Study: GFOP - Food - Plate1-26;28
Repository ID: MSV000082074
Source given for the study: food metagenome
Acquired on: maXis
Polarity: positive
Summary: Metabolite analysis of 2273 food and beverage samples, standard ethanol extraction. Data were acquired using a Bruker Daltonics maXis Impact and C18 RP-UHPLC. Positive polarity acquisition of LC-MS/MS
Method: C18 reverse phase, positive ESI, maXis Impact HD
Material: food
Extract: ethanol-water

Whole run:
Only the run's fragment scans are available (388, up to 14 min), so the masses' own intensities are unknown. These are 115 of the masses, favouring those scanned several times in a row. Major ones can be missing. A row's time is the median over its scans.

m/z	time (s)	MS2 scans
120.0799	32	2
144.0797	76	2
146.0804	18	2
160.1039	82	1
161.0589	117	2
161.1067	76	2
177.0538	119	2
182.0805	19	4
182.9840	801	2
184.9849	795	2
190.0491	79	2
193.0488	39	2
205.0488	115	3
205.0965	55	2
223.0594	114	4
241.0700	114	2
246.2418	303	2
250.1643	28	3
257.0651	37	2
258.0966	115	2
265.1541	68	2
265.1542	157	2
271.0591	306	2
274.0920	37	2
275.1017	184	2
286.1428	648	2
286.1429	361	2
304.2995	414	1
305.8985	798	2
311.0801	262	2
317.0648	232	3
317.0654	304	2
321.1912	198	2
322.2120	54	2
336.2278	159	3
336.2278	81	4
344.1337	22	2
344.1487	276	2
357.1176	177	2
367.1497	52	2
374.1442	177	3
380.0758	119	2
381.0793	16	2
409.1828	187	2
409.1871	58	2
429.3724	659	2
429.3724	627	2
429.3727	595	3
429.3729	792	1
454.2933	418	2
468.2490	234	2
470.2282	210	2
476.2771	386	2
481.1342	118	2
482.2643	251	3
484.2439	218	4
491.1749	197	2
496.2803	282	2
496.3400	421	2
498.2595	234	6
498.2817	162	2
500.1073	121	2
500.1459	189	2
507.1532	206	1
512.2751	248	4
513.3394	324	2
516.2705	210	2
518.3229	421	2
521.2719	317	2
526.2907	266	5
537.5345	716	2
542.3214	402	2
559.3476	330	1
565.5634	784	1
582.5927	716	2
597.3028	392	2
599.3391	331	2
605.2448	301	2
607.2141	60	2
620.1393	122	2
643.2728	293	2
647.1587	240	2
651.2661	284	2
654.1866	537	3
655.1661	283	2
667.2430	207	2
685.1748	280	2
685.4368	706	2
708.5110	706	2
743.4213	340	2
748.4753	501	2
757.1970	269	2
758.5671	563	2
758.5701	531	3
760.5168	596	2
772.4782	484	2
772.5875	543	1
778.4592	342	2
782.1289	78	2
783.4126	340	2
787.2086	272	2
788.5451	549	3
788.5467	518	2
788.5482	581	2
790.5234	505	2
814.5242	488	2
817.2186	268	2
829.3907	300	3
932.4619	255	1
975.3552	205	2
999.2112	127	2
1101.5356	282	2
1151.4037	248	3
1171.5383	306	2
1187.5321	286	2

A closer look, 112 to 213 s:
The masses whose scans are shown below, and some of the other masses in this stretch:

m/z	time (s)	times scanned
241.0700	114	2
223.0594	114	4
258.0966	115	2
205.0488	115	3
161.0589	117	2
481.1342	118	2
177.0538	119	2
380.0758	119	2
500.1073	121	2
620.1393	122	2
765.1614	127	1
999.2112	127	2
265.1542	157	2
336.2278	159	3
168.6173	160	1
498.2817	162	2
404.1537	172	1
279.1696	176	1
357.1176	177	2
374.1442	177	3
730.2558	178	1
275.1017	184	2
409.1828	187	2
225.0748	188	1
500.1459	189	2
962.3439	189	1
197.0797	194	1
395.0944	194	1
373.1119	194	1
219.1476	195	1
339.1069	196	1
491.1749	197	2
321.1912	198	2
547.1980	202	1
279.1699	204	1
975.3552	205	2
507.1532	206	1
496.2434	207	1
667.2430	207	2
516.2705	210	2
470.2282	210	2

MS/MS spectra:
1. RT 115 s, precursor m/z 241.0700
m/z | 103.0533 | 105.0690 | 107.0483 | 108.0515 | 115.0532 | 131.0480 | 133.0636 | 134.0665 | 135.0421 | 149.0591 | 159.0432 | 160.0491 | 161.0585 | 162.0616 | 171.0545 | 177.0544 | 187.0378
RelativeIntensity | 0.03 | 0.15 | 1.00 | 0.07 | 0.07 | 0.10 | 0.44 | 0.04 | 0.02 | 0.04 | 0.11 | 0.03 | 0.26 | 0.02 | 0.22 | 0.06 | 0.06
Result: Tentatively Eucomic acid, O=C(O)CC(O)(Cc1ccc(O)cc1)C(=O)O (C11H12O6, [M+H]+). Class: Phenylpropanoic acids.
Peak formulas, by exact mass: 105.0690: C8H9+ loss of C3H4O6 | 107.0483: C7H7O+ loss of C4H6O5 | 115.0532: C9H7+ loss of C2H6O6 | 131.0480: C9H7O+ loss of C2H6O5 | 133.0636: C9H9O+ loss of C2H4O5 | 149.0591: C9H9O2+ loss of C2H4O4 | 159.0432: C10H7O2+ | 161.0585: C10H9O2+ loss of CH4O4 | 177.0544: C10H9O3+ loss of CH2O2 + H2O | 187.0378: C11H7O3+ loss of 3 H2O
Ranked candidates for C11H12O6 [M+H]+: Eucomic acid, O=C(O)CC(O)(Cc1ccc(O)cc1)C(=O)O 0.62 | 2-hydroxy-2-[2-(4-hydroxyphenyl)ethyl]propanedioic acid, O=C(O)C(O)(CCc1ccc(O)cc1)C(=O)O 0.04 | O=C(O)C(Cc1ccc(O)c(CO)c1)C(=O)O 0.03 | none of these 0.31

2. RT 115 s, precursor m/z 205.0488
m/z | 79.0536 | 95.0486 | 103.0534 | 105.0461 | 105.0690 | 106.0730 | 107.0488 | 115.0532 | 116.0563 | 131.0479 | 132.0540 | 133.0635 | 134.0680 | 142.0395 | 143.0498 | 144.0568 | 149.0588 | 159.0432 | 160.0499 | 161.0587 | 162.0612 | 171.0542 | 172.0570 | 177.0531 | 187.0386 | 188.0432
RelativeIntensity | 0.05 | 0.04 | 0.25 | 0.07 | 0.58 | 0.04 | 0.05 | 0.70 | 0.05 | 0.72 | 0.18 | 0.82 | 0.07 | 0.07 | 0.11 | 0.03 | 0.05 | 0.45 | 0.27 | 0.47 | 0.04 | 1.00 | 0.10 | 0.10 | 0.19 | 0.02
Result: Elutes with scan 1, and together they fit one molecule, C11H12O6, as [M+H]+ there and [M+H-2H2O]+ here. So this ion is probably C11H9O4+.
Peak formulas, by exact mass: 103.0534: C8H7+ loss of C3H2O4 | 105.0690: C8H9+ loss of C3O4 | 107.0488: C7H7O+ loss of C4H2O3 | 115.0532: C9H7+ loss of C2H2O4 | 131.0479: C9H7O+ loss of C2H2O3 | 133.0635: C9H9O+ loss of C2O3 | 149.0588: C9H9O2+ loss of C2O2 | 159.0432: C10H7O2+ loss of CH2O2 | 161.0587: C10H9O2+ loss of CO2 | 177.0531: C10H9O3+ loss of CO | 187.0386: C11H7O3+ loss of H2O
Ranked candidates for C11H8O4 [M+H]+: 3,5-dihydroxynaphthalene-1-carboxylic acid, O=C(O)c1cc(O)cc2c(O)cccc12 0.11 | none of these 0.89

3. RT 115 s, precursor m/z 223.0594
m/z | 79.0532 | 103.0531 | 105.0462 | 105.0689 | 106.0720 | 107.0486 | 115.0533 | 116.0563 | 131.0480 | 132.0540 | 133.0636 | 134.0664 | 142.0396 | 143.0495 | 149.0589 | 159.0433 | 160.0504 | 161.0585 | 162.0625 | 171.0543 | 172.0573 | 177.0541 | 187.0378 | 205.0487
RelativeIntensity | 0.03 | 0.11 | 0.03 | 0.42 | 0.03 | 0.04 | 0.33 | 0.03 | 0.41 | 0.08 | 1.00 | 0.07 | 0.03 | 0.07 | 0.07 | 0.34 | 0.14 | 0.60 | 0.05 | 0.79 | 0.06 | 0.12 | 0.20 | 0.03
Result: Elutes with scan 1, and together they fit one molecule, C11H12O6, as [M+H]+ there and [M+H-H2O]+ here. So this ion is probably C11H11O5+.
Peak formulas, by exact mass: 103.0531: C8H7+ loss of C3H4O5 | 105.0689: C8H9+ loss of C3H2O5 | 107.0486: C7H7O+ loss of C4H4O4 | 115.0533: C9H7+ loss of C2H4O5 | 131.0480: C9H7O+ loss of C2H4O4 | 133.0636: C9H9O+ loss of C2H2O4 | 143.0495: C10H7O+ loss of CH4O4 | 149.0589: C9H9O2+ loss of C2H2O3 | 159.0433: C10H7O2+ loss of CH2O2 + H2O | 161.0585: C10H9O2+ loss of CH2O3 | 177.0541: C10H9O3+ loss of CH2O2 | 187.0378: C11H7O3+ loss of 2 H2O

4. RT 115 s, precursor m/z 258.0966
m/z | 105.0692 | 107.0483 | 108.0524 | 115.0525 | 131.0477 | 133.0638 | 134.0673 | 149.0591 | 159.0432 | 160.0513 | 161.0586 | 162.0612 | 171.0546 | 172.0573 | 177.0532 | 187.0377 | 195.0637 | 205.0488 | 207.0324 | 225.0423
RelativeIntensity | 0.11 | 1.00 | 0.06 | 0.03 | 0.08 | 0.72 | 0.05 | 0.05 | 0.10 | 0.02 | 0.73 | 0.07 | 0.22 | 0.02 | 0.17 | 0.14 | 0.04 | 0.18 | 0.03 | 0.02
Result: Comes out with scan 1, and the two masses fit one molecule, C11H12O6, as [M+H]+ there and [M+NH4]+ here. So this ion is probably C11H16NO6+.
Peak formulas, by exact mass: 105.0692: C8H9+ loss of C3H7NO6 | 107.0483: C7H7O+ loss of C4H9NO5 | 131.0477: C9H7O+ | 133.0638: C9H9O+ loss of C2H7NO5 | 149.0591: C9H9O2+ loss of C2H7NO4 | 159.0432: C10H7O2+ | 161.0586: C10H9O2+ | 177.0532: C10H9O3+ | 187.0377: C11H7O3+ | 205.0488: C11H9O4+ loss of 2 H2O + NH3

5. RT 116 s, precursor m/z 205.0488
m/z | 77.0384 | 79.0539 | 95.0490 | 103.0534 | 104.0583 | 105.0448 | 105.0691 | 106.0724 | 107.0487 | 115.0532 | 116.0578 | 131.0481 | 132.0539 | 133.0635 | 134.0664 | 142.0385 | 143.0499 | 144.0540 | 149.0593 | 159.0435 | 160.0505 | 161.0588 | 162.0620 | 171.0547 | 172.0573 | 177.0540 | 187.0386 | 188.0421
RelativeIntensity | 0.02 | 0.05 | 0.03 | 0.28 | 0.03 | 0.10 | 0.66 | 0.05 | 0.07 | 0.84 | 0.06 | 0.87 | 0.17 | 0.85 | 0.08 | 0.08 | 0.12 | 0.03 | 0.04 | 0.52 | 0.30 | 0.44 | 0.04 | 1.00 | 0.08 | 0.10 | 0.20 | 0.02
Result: Appears at about the same time as scan 1, and the two masses fit one molecule, C11H12O6, as [M+H]+ there and [M+H-2H2O]+ here. So this ion is probably C11H9O4+.
Peak formulas, by exact mass: 103.0534: C8H7+ loss of C3H2O4 | 105.0691: C8H9+ loss of C3O4 | 107.0487: C7H7O+ loss of C4H2O3 | 115.0532: C9H7+ loss of C2H2O4 | 131.0481: C9H7O+ loss of C2H2O3 | 133.0635: C9H9O+ loss of C2O3 | 149.0593: C9H9O2+ loss of C2O2 | 159.0435: C10H7O2+ loss of CH2O2 | 161.0588: C10H9O2+ loss of CO2 | 177.0540: C10H9O3+ loss of CO | 187.0386: C11H7O3+ loss of H2O
Ranked candidates for C11H8O4 [M+H]+: 3,5-dihydroxynaphthalene-1-carboxylic acid, O=C(O)c1cc(O)cc2c(O)cccc12 0.11 | none of these 0.89

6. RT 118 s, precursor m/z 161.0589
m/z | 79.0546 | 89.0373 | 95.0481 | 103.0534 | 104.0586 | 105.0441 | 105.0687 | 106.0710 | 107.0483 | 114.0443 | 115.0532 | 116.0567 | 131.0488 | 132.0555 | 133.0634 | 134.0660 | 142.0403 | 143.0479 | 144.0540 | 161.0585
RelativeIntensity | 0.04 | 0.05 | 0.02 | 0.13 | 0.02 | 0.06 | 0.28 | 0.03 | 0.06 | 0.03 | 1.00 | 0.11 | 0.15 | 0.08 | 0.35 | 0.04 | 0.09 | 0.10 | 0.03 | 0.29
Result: Composition C10H9O2+; not identified further.
Peak formulas, by exact mass: 89.0373: C7H5+ loss of C3H4O2 | 103.0534: C8H7+ loss of C2H2O2 | 105.0687: C8H9+ loss of C2O2 | 107.0483: C7H7O+ loss of C3H2O | 115.0532: C9H7+ loss of CH2O2 | 131.0488: C9H7O+ loss of CH2O | 133.0634: C9H9O+ loss of CO | 143.0479: C10H7O+ loss of H2O | 161.0585: precursor

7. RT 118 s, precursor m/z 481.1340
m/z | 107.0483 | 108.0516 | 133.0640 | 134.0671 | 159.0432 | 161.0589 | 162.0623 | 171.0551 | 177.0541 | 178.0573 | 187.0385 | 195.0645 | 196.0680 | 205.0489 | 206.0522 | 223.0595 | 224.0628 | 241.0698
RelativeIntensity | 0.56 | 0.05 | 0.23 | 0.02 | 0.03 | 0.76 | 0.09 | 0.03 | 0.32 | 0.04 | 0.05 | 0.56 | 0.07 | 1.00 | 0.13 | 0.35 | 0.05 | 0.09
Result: Comes out with scan 1, and the two masses fit one molecule, C11H12O6, as [M+H]+ there and [2M+H]+ here. That would make the ion C22H25O12+.
Peak formulas, by exact mass: 107.0483: C7H7O+ | 133.0640: C9H9O+ | 161.0589: C10H9O2+ | 177.0541: C10H9O3+ | 187.0385: C11H7O3+ | 195.0645: C10H11O4+ | 205.0489: C11H9O4+ | 223.0595: C11H11O5+ | 241.0698: C11H13O6+

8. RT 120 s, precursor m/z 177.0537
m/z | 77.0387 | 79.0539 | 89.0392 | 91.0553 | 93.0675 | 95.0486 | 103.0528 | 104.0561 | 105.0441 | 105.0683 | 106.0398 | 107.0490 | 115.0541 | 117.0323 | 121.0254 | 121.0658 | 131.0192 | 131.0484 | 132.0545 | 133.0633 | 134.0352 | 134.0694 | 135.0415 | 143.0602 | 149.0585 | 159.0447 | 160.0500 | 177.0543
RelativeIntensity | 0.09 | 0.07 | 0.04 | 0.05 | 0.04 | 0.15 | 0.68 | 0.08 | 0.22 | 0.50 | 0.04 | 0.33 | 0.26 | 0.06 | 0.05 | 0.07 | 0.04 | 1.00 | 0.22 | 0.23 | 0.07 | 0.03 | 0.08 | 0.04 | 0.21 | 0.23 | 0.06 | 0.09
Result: Composition C10H9O3+; not identified further.
Peak formulas, by exact mass: 77.0387: C6H5+ loss of C4H4O3 | 79.0539: C6H7+ loss of C4H2O3 | 89.0392: C7H5+ loss of C3H4O3 | 95.0486: C6H7O+ loss of C4H2O2 | 103.0528: C8H7+ loss of C2H2O3 | 105.0683: C8H9+ loss of C2O3 | 107.0490: C7H7O+ loss of C3H2O2 | 115.0541: C9H7+ loss of CH2O3 | 117.0323: C8H5O+ loss of C2H4O2 | 131.0484: C9H7O+ loss of CH2O2 | 133.0633: C9H9O+ loss of CO2 | 149.0585: C9H9O2+ loss of CO | 177.0543: precursor

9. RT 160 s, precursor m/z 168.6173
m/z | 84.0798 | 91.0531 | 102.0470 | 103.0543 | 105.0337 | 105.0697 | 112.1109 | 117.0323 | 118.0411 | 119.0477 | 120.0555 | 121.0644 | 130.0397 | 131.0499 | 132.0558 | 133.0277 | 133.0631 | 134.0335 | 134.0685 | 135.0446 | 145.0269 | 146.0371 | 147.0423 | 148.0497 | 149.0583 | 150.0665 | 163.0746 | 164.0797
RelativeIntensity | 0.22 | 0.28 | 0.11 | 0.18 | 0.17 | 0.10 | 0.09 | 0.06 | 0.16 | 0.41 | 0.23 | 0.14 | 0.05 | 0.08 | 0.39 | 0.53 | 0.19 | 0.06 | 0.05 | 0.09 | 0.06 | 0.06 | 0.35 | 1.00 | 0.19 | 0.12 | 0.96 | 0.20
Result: No confident formula. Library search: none.

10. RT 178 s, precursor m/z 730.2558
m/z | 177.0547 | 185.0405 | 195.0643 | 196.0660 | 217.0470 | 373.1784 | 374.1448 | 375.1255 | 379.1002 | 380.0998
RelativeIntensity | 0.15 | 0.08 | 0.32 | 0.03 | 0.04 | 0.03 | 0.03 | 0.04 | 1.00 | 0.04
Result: C32H44NO18+; most likely C16H20O9 as [2M+NH4]+. No structure assigned. Another ion of the same compound would help confirm this.
Peak formulas, by exact mass: 177.0547: C10H9O3+ | 195.0643: C10H11O4+ | 379.1002: C18H19O9+

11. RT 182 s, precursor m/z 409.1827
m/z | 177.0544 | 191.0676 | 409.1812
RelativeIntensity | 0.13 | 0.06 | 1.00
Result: Best ion formula, uncertain: C19H30NaO8+. A better scan would help confirm this.
Peak formulas, by exact mass: 177.0544: C10H9O3+ | 409.1812: precursor

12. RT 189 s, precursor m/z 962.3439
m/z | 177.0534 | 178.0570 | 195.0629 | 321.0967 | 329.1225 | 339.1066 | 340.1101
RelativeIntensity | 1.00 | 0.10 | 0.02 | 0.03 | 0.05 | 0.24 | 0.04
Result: C42H60NO24+; most likely C21H28O12 as [2M+NH4]+. No structure assigned. Another ion of the same compound would help confirm this.
Peak formulas, by exact mass: 177.0534: C10H9O3+ | 329.1225: C15H21O8+ | 339.1066: C16H19O8+

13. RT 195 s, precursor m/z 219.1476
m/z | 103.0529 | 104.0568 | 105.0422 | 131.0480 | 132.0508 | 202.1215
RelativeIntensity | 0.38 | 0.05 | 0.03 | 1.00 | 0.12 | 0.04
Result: C13H19N2O+; most likely C13H18N2O as [M+H]+. No structure assigned. Class: Cinnamic acids and derivatives.
Peak formulas, by exact mass: 103.0529: C8H7+ loss of C5H12N2O | 131.0480: C9H7O+ loss of C4H12N2 | 202.1215: C13H16NO+ loss of NH3
Ranked candidates for C13H18N2O [M+H]+: Cinnamoyl putrescin, NCCCCNC(=O)C=Cc1ccccc1 0.16 | none of these 0.84

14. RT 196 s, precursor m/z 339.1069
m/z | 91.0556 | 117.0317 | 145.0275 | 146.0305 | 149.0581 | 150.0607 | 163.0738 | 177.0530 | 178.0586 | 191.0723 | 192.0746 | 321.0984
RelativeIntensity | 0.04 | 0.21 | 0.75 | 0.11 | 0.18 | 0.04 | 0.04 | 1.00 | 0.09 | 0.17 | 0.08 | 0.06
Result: Composition C16H19O8+; not identified further. Class: Cinnamic acids and derivatives.
Peak formulas, by exact mass: 117.0317: C8H5O+ | 145.0275: C9H5O2+ loss of C7H14O6 | 149.0581: C9H9O2+ loss of C7H10O6 | 177.0530: C10H9O3+ loss of C6H10O5

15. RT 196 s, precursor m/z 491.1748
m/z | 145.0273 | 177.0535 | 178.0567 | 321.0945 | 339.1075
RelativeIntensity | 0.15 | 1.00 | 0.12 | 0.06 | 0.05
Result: C21H31O13+; most likely C21H30O13 as [M+H]+. No structure assigned. Class: Fatty Acyls.
Peak formulas, by exact mass: 145.0273: C9H5O2+ | 177.0535: C10H9O3+ | 339.1075: C16H19O8+ loss of C5H12O5
Ranked candidates for C21H30O13 [M+H]+: COc1cc(C=CC(=O)OCC2OC(OCC(O)C(O)C(O)CO)C(O)C(O)C2O)ccc1O (in silico) 0.20 | none of these 0.80

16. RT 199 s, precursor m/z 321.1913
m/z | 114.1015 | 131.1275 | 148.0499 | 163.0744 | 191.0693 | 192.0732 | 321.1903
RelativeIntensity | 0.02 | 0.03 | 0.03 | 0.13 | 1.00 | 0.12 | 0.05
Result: C16H25N4O3+; most likely C16H24N4O3 as [M+H]+. No structure assigned. Class: Cinnamic acids and derivatives.
Peak formulas, by exact mass: 163.0744: C10H11O2+ loss of C6H14N4O | 191.0693: C11H11O3+ loss of C5H14N4 | 321.1903: precursor
Ranked candidates for C16H24N4O3 [M+H]+: COc1ccc(C=CC(=O)NCCCCN=C(N)N)cc1OC 0.49 | none of these 0.51

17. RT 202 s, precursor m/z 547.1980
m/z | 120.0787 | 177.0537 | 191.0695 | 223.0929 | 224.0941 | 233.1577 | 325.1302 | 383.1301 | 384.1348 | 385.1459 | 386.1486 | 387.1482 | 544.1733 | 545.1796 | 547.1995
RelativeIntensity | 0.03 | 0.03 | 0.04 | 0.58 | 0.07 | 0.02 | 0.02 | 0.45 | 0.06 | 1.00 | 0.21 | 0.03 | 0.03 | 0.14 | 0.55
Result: C22H36NaO14+; most likely C22H36O14 as [M+Na]+. No structure assigned.
Peak formulas, by exact mass: 191.0695: C11H11O3+ | 223.0929: C10H16NaO4+ | 383.1301: C16H24NaO9+ loss of C6H12O5 | 547.1995: precursor

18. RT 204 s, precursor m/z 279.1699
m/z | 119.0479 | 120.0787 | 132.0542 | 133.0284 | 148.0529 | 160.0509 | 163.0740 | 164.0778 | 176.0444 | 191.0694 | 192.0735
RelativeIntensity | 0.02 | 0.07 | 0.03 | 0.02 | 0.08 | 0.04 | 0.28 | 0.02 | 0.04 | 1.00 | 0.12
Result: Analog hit: Feruloylputrescine | COc1cc(C=CC(=O)NCCCCN)ccc1O | [M+H]+ | delta +14.0157 | +CH2. That gives C15H22N2O3 ([M+H]+). Probably one more CH2 (methylated form or homolog); the site is not known. The link is tentative.
Peak formulas, by exact mass: 119.0479: C8H7O+ loss of C7H16N2O2 | 120.0787: C8H10N+ loss of C7H13NO3 | 163.0740: C10H11O2+ loss of C5H12N2O | 191.0694: C11H11O3+ loss of C4H12N2

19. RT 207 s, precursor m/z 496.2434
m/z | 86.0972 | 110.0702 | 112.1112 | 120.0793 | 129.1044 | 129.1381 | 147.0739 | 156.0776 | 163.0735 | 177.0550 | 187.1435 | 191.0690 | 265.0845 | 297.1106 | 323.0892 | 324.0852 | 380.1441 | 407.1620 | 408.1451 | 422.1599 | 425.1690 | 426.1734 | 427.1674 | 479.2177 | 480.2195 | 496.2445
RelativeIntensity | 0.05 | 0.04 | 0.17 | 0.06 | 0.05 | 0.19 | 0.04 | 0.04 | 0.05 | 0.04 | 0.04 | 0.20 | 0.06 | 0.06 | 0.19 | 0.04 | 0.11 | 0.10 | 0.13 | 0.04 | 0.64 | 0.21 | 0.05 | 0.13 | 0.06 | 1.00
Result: C27H34N3O6+; most likely C27H33N3O6 as [M+H]+. No structure assigned.
Peak formulas, by exact mass: 86.0972: C5H12N+ | 110.0702: C5H8N3+ | 112.1112: C7H14N+ | 120.0793: C8H10N+ | 129.1381: C7H17N2+ | 163.0735: C10H11O2+ | 177.0550: C10H9O3+ | 187.1435: C9H19N2O2+ | 191.0690: C11H11O3+ | 265.0845: C17H13O3+ | 297.1106: C18H17O4+ loss of C9H17N3O2 | 323.0892: C19H15O5+ loss of C8H19N3O | 324.0852: C18H14NO5+ loss of C9H20N2O | 380.1441: C22H22NO5+ loss of C5H12N2O | 422.1599: C24H24NO6+ loss of C3H10N2 | 425.1690: C23H25N2O6+ loss of C4H9N | 479.2177: C27H31N2O6+ loss of NH3 | 496.2445: precursor
Ranked candidates for C27H33N3O6 [M+H]+: COc1ccc2cc1Oc1cc(cc(OC)c1O)C=CC(=O)NCCCCNCCCNC(=O)C=C2 0.11 | COc1cc2cc(OC)c1C=CC(=O)NCCCCNCCCNC(=O)C=Cc1ccc(O)c(c1)O2 0.09 | COc1c2ccc(c1OC)Oc1cc(ccc1O)C=CC(=O)NCCCNCCCCNC(=O)C=C2 0.08 | none of these 0.72

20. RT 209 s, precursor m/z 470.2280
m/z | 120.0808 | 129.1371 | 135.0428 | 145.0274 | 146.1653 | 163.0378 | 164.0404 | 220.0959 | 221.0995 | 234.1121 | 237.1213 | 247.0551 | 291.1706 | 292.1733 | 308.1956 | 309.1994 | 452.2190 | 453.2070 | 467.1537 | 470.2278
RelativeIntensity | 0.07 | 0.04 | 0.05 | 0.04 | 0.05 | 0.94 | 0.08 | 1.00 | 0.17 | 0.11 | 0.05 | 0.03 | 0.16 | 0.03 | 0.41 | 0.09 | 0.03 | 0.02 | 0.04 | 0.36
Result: [M+H]+ of Di-caffeoyl-spermidine (C25H31N3O6); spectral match. O=C(C=Cc1ccc(O)c(O)c1)NCCCCNCCCNC(=O)C=Cc1ccc(O)c(O)c1.
Peak formulas, by exact mass: 129.1371: C7H17N2+ | 146.1653: C7H20N3+ | 163.0378: C9H7O3+ caffeoyl acylium | 220.0959: C12H14NO3+ from *CCCNC(=O)C=Cc1ccc(O)c(O)c1 | 234.1121: C13H16NO3+ from *CCCCNC(=O)C=Cc1ccc(O)c(O)c1 | 308.1956: C16H26N3O3+ loss of C9H6O3 | 470.2278: precursor

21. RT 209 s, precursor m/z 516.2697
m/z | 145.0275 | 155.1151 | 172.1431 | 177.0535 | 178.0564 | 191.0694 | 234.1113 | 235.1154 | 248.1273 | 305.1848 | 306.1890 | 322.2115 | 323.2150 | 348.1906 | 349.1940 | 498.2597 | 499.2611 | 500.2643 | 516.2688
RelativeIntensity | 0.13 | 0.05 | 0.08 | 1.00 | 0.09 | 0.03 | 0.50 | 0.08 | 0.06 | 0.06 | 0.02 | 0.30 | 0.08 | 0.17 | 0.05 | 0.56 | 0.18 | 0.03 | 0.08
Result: C27H38N3O7+; most likely C27H37N3O7 as [M+H]+. No structure assigned. Class: Phenols.
Peak formulas, by exact mass: 145.0275: C9H5O2+ | 172.1431: C8H18N3O+ | 177.0535: C10H9O3+ | 234.1113: C13H16NO3+ | 248.1273: C14H18NO3+ | 305.1848: C17H25N2O3+ | 498.2597: C27H36N3O6+ loss of H2O | 516.2688: precursor
Ranked candidates for C27H37N3O7 [M+H]+: COc1cc(C=CC(=O)NCCCNCCCCNC(=O)CC(O)c2ccc(O)c(OC)c2)ccc1O (in silico) 0.07 | COc1cc(C=CC(=O)NCCCCNCCCNC(=O)CC(O)c2ccc(O)c(OC)c2)ccc1O (in silico) 0.07 | none of these 0.86

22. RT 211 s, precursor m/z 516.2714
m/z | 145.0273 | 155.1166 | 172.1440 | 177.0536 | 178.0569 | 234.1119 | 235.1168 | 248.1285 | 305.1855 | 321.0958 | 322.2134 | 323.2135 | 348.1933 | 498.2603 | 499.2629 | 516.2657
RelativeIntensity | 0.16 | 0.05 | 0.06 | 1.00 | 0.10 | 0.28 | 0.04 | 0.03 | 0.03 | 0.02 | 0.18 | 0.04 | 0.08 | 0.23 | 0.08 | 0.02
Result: C27H38N3O7+; most likely C27H37N3O7 as [M+H]+. No structure assigned. Class: Phenols. A better scan would help confirm this.
Peak formulas, by exact mass: 145.0273: C9H5O2+ | 155.1166: C8H15N2O+ | 172.1440: C8H18N3O+ | 177.0536: C10H9O3+ | 234.1119: C13H16NO3+ | 322.2134: C22H28NO+ loss of C5H10N2O6 | 348.1933: C23H26NO2+ loss of C4H12N2O5 | 498.2603: C27H36N3O6+ loss of H2O | 516.2657: precursor
Ranked candidates for C27H37N3O7 [M+H]+: COc1cc(C=CC(=O)NCCCNCCCCNC(=O)CC(O)c2ccc(O)c(OC)c2)ccc1O (in silico) 0.07 | COc1cc(C=CC(=O)NCCCCNCCCNC(=O)CC(O)c2ccc(O)c(OC)c2)ccc1O (in silico) 0.06 | none of these 0.87

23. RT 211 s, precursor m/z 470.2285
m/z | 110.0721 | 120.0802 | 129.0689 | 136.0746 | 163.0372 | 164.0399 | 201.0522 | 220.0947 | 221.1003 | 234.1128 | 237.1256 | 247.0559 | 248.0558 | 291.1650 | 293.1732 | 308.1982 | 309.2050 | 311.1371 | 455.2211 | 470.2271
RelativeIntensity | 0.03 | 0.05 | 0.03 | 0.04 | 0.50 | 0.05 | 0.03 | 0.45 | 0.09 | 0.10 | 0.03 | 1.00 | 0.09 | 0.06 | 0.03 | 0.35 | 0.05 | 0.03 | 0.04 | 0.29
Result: [M+H]+ of C25H31N3O6, probably Di-caffeoyl-spermidine, O=C(C=Cc1ccc(O)c(O)c1)NCCCCNCCCNC(=O)C=Cc1ccc(O)c(O)c1. Class: Phenols.
Peak formulas, by exact mass: 120.0802: C8H10N+ | 163.0372: C9H7O3+ caffeoyl acylium | 220.0947: C12H14NO3+ from *CCCNC(=O)C=Cc1ccc(O)c(O)c1 | 308.1982: C21H26NO+ loss of C4H6N2O5 | 470.2271: precursor
Ranked candidates for C25H31N3O6 [M+H]+: Di-caffeoyl-spermidine, O=C(C=Cc1ccc(O)c(O)c1)NCCCCNCCCNC(=O)C=Cc1ccc(O)c(O)c1 0.73 | NCCCN(CCCCNC(=O)C=Cc1ccc(O)c(O)c1)C(=O)C=Cc1ccc(O)c(O)c1 0.08 | NCCCCN(CCCNC(=O)C=Cc1ccc(O)c(O)c1)C(=O)C=Cc1ccc(O)c(O)c1 0.06 | NCCCCNCCCN(C(=O)C=Cc1ccc(O)c(O)c1)C(=O)C=Cc1ccc(O)c(O)c1 0.04 | none of these 0.09

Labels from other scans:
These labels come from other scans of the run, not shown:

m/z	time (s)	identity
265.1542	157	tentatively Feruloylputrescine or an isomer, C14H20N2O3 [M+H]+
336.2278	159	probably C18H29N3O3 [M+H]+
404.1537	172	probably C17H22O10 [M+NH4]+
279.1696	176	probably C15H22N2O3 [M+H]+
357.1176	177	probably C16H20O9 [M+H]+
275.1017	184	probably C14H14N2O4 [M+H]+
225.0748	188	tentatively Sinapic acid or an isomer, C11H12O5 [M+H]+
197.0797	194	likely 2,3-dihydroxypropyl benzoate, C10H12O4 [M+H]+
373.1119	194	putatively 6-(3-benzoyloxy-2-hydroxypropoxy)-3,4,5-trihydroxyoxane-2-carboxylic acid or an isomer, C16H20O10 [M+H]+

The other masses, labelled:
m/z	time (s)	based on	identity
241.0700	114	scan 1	tentatively Eucomic acid, C11H12O6 [M+H]+
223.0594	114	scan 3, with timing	probably [M+H-H2O]+ of the molecule that gives 241.0700 (tentatively Eucomic acid)
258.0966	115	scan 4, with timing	probably [M+NH4]+ of the molecule that gives 241.0700 (tentatively Eucomic acid)
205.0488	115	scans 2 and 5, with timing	probably [M+H-2H2O]+ of the molecule that gives 241.0700 (tentatively Eucomic acid)
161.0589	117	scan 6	C10H9O2+
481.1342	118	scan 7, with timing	probably [2M+H]+ of the molecule that gives 241.0700 (tentatively Eucomic acid)
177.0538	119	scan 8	C10H9O3+
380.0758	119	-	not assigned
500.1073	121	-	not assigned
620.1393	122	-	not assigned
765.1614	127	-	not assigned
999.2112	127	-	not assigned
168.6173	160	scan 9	not assigned
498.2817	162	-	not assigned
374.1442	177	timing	probably [M+NH4]+ of the molecule that gives 357.1176 (C16H20O9)
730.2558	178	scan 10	probably C16H20O9 [2M+NH4]+
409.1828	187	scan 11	tentatively C19H30NaO8+
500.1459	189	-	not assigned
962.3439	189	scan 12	probably C21H28O12 [2M+NH4]+
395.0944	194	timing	probably [M+Na]+ of the molecule that gives 373.1119 (C16H20O10)
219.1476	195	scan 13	probably C13H18N2O [M+H]+
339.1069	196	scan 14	C16H19O8+
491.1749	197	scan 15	probably C21H30O13 [M+H]+
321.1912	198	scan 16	probably C16H24N4O3 [M+H]+
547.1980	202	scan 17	probably C22H36O14 [M+Na]+
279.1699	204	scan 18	probably C15H22N2O3 [M+H]+
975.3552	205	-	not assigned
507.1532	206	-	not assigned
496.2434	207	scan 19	probably C27H33N3O6 [M+H]+
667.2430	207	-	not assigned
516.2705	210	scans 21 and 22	probably C27H37N3O7 [M+H]+
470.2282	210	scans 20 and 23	putatively Di-caffeoyl-spermidine, C25H31N3O6 [M+H]+

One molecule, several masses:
- At 114 s, 5 masses probably come from one molecule, tentatively Eucomic acid (C11H12O6): 241.0700 [M+H]+, 258.0966 [M+NH4]+, 223.0594 [M+H-H2O]+, 205.0488 [M+H-2H2O]+ and 481.1342 [2M+H]+.
- At 177 s, 2 masses probably come from one molecule, C16H20O9: 357.1176 [M+H]+ and 374.1442 [M+NH4]+.
- At 194 s, 2 masses probably come from one molecule, putatively 6-(3-benzoyloxy-2-hydroxypropoxy)-3,4,5-trihydroxyoxane-2-carboxylic acid or an isomer (C16H20O10): 373.1119 [M+H]+ and 395.0944 [M+Na]+.